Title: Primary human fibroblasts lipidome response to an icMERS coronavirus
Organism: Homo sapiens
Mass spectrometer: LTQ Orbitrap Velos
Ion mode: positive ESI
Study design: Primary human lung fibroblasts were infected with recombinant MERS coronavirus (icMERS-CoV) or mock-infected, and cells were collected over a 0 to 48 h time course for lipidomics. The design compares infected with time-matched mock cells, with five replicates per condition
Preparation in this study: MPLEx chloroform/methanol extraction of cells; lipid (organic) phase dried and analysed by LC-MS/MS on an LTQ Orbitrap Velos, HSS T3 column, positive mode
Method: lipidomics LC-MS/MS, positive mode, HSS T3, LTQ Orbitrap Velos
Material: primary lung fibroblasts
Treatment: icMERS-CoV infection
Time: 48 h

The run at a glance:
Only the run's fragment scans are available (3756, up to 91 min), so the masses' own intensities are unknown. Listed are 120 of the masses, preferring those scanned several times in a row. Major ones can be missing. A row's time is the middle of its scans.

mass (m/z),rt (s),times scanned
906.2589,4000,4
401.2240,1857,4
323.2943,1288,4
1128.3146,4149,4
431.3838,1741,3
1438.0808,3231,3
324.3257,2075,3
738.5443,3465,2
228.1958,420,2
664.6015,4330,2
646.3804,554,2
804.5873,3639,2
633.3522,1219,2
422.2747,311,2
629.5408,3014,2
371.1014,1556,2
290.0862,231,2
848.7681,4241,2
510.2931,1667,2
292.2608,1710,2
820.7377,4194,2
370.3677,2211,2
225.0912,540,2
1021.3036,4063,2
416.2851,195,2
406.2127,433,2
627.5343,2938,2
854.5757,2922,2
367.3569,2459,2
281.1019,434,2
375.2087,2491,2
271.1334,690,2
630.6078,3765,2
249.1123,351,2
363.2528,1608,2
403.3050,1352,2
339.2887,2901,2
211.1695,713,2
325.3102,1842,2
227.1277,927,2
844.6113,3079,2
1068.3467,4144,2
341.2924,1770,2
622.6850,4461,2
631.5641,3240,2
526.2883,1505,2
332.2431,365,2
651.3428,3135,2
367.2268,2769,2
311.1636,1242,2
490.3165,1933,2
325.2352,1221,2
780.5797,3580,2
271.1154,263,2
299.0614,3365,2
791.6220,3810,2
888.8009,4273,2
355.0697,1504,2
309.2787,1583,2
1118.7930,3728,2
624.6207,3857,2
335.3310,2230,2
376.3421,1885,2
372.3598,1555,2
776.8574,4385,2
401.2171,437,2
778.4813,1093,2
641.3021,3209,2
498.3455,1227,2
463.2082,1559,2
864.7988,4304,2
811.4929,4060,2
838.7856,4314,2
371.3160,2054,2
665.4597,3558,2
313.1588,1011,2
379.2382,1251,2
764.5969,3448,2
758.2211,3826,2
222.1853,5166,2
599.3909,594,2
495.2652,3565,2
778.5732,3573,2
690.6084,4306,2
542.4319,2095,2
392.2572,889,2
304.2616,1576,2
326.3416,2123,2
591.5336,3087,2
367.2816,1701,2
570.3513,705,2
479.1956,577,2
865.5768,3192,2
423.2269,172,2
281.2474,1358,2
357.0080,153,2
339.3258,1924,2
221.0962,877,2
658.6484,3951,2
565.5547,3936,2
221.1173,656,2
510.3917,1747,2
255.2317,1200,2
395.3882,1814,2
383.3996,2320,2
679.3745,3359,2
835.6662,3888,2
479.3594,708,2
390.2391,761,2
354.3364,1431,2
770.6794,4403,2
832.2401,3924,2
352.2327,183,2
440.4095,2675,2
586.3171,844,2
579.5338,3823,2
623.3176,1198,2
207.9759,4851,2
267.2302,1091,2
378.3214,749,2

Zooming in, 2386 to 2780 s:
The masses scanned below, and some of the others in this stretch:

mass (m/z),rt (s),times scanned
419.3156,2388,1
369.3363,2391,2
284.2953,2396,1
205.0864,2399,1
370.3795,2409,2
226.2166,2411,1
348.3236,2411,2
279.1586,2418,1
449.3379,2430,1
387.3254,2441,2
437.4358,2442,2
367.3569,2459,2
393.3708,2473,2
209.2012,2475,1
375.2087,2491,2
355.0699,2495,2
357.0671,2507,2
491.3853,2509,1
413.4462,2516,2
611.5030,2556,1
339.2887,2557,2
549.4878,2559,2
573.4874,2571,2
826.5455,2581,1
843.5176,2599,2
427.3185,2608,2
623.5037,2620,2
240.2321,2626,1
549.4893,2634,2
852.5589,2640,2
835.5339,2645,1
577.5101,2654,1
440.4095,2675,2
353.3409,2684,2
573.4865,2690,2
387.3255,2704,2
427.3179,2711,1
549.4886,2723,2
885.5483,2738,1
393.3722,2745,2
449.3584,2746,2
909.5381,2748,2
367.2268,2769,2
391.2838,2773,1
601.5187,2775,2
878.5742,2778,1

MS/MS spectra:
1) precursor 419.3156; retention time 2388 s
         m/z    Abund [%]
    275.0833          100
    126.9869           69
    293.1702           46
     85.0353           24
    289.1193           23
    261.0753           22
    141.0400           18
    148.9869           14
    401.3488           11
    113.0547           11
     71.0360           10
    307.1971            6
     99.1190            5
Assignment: Ion formula probably C26H43O4+. A better scan would help confirm this. Some main peaks are unassigned, so the spectrum may be mixed.

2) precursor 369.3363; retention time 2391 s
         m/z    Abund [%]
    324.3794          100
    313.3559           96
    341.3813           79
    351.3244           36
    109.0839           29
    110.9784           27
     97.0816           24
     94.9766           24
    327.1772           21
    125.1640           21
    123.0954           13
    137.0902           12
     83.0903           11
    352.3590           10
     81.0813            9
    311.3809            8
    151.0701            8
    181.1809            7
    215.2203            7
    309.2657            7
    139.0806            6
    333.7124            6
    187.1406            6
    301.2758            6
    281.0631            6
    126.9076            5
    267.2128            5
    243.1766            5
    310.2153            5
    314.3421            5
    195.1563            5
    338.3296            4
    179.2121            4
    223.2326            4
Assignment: Ion formula probably C23H45O3+. Some main peaks are unassigned, so the spectrum may be mixed.

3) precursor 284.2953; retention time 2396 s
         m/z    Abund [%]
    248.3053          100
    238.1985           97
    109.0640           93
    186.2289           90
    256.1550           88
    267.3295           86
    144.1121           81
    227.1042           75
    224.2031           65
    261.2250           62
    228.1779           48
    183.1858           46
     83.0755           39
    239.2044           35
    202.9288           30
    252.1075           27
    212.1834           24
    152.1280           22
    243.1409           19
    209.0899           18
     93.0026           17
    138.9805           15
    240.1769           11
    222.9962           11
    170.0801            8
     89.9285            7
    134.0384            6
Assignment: Ion formula probably C18H38NO+. A better scan would help confirm this. Some main peaks are unassigned, so the spectrum may be mixed.

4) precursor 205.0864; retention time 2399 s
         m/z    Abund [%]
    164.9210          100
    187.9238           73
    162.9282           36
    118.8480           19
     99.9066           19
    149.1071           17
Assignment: Likely inorganic or metal-containing ion.

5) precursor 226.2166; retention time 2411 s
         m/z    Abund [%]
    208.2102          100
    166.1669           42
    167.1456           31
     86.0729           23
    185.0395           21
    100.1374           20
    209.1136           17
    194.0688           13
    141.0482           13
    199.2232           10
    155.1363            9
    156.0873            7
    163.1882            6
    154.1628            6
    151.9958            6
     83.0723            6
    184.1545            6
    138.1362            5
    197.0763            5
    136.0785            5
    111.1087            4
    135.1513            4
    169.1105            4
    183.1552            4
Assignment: Ion formula probably C14H28NO+. Some main peaks are unassigned, so the spectrum may be mixed.

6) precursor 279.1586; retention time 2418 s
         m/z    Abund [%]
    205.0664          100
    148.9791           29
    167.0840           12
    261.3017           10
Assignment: Composition C16H23O4+; not identified further. A better scan would help confirm this. Some main peaks are unassigned, so the spectrum may be mixed.

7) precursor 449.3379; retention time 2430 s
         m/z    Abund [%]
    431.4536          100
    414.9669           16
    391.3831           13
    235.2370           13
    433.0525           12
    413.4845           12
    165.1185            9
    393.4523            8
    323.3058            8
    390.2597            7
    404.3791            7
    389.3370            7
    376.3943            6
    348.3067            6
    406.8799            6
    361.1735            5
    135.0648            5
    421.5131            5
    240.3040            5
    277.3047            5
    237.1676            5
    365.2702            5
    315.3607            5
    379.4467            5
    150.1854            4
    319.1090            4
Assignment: Ion formula probably C26H45N2O4+. A better scan would help confirm this. Some main peaks are unassigned, so the spectrum may be mixed.

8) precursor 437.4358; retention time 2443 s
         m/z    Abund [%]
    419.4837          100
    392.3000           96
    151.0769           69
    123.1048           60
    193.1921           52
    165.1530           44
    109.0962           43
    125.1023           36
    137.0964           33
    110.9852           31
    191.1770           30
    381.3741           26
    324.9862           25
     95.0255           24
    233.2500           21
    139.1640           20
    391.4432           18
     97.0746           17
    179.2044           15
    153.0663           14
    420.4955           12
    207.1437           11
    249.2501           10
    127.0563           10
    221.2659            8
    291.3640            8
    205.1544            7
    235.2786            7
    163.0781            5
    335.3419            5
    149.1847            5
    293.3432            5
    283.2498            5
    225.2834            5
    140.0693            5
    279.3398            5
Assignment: Composition C29H57O2+; not identified further. A better scan would help confirm this. Some main peaks are unassigned, so the spectrum may be mixed.

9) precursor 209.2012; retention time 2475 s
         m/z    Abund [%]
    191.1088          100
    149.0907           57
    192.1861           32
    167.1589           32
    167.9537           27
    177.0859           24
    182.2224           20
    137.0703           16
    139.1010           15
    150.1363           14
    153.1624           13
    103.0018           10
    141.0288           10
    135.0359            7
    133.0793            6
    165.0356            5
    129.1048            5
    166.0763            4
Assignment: No formula scored well. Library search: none.

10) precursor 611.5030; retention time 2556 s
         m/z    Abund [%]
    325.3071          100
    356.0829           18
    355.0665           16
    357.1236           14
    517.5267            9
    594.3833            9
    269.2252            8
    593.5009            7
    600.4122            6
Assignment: Ion formula probably C40H67O4+.

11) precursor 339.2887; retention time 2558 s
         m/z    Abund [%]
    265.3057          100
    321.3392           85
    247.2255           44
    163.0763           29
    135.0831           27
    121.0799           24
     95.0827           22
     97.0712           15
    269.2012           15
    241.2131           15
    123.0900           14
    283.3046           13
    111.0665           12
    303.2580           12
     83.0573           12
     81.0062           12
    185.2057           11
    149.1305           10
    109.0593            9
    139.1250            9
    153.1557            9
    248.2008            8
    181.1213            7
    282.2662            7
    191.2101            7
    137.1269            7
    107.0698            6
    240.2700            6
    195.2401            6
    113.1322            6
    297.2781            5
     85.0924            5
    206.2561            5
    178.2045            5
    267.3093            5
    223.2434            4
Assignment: Composition C21H39O3+; not identified further. A better scan would help confirm this.

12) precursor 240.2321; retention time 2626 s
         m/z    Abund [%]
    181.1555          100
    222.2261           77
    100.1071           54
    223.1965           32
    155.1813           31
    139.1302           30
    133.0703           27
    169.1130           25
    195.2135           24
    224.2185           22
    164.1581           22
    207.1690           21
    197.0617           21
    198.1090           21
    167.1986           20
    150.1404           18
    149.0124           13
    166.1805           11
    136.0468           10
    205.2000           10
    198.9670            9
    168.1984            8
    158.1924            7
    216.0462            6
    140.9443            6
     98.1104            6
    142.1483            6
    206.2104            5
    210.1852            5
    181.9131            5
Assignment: Ion formula probably C15H30NO+. Some main peaks are unassigned, so the spectrum may be mixed.

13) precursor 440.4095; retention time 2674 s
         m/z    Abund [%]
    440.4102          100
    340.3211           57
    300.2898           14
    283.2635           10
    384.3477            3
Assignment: Ion C27H54NO3+, likely [M+H]+ of C27H53NO3; structure open.
Candidates for C27H53NO3 [M+H]+, with the chance of each: CCCCCCCCCCCCCCCC(=O)OCCN1C(C)(C)CC(O)CC1(C)C (in silico), p=20%; other, p=80%
Peak formulas, by exact mass: m/z 440.4102 precursor; m/z 384.3477 C23H46NO3+; m/z 340.3211 C21H42NO2+; m/z 300.2898 C18H38NO2+; m/z 283.2635 C18H35O2+

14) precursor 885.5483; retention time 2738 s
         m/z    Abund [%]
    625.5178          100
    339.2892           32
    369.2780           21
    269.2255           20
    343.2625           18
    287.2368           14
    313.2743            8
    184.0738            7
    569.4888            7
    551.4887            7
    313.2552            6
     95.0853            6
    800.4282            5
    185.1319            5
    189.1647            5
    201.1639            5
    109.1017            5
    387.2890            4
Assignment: Ion C47H82O13P+, likely [M+H]+ of C47H81O13P; structure open. Class: Glycerophospholipids.
Peak formulas, by exact mass: m/z 387.2890 C25H39O3+; m/z 369.2780 C25H37O2+; m/z 343.2625 C23H35O2+; m/z 339.2892 C21H39O3+; m/z 313.2743 C19H37O3+; m/z 287.2368 C20H31O+; m/z 269.2255 C20H29+; m/z 201.1639 C15H21+; m/z 185.1319 C14H17+; m/z 109.1017 C8H13+; m/z 95.0853 C7H11+

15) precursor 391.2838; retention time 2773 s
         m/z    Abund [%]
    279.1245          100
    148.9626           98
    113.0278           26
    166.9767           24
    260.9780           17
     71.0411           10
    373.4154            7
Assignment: Ion formula probably C24H39O4+. A better scan would help confirm this. Some main peaks are unassigned, so the spectrum may be mixed.

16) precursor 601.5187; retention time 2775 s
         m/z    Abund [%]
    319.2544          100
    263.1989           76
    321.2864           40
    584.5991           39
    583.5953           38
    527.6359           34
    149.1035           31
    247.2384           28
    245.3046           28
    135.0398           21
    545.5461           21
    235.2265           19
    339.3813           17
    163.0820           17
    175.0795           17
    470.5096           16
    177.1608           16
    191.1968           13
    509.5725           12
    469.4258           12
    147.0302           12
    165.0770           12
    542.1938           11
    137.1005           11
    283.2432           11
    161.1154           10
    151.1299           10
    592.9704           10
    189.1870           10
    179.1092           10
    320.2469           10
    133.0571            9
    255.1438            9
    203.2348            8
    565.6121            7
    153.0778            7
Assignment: Ion formula probably C39H69O4+. A better scan would help confirm this.

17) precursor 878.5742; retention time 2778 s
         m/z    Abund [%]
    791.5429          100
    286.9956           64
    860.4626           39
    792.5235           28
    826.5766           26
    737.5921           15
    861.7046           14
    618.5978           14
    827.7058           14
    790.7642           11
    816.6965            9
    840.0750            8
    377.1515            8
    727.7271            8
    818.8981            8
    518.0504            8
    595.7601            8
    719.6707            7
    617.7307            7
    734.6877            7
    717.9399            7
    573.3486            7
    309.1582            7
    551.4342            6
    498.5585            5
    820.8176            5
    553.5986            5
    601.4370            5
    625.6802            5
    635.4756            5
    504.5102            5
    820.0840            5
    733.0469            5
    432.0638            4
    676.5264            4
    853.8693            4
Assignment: Ion formula probably C45H85NO13P+.
Peak formulas, by exact mass: m/z 791.5429 C42H80O11P+; m/z 737.5921 C44H81O8+; m/z 618.5978 C44H76N+; m/z 286.9956 C10H8O8P+

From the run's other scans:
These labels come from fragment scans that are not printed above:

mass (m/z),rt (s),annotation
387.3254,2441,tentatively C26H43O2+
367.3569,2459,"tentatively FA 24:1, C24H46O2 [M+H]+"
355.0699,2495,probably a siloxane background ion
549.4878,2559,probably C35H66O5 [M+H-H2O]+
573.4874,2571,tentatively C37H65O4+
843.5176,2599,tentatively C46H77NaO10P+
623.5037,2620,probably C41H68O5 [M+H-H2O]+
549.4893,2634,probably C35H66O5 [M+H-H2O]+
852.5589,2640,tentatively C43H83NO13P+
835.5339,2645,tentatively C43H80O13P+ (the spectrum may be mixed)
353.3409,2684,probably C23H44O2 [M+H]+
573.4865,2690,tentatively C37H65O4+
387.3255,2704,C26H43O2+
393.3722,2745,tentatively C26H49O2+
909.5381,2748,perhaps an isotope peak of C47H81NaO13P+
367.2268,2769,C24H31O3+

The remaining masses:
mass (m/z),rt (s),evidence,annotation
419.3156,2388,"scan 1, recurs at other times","tentatively C26H43O4+ (the spectrum may be mixed) (perhaps background, or a peak's tail)"
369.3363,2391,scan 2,tentatively C23H45O3+ (the spectrum may be mixed)
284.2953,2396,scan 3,tentatively C18H38NO+ (the spectrum may be mixed)
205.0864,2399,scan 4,probably an inorganic or metal-containing ion
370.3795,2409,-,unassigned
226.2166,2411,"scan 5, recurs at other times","tentatively C14H28NO+ (the spectrum may be mixed) (perhaps background, or a peak's tail)"
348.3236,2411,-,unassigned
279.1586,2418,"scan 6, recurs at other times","probably C16H23O4+ (the spectrum may be mixed) (perhaps background, or a peak's tail)"
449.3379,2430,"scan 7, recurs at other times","tentatively C26H45N2O4+ (the spectrum may be mixed) (perhaps background, or a peak's tail)"
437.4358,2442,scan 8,probably C29H57O2+ (the spectrum may be mixed)
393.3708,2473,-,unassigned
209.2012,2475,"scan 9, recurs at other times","unassigned (perhaps background, or a peak's tail)"
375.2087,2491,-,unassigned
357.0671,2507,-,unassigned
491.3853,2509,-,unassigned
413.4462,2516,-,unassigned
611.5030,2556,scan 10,tentatively C40H67O4+
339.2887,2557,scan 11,probably C21H39O3+
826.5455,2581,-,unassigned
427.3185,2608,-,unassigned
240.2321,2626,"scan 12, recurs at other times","tentatively C15H30NO+ (the spectrum may be mixed) (perhaps background, or a peak's tail)"
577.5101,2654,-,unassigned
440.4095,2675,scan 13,probably C27H53NO3 [M+H]+
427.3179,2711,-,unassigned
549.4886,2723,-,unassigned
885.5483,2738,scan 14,probably C47H81O13P [M+H]+
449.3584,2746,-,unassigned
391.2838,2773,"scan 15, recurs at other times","tentatively C24H39O4+ (the spectrum may be mixed) (perhaps background, or a peak's tail)"
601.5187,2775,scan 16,tentatively C39H69O4+
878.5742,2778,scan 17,tentatively C45H85NO13P+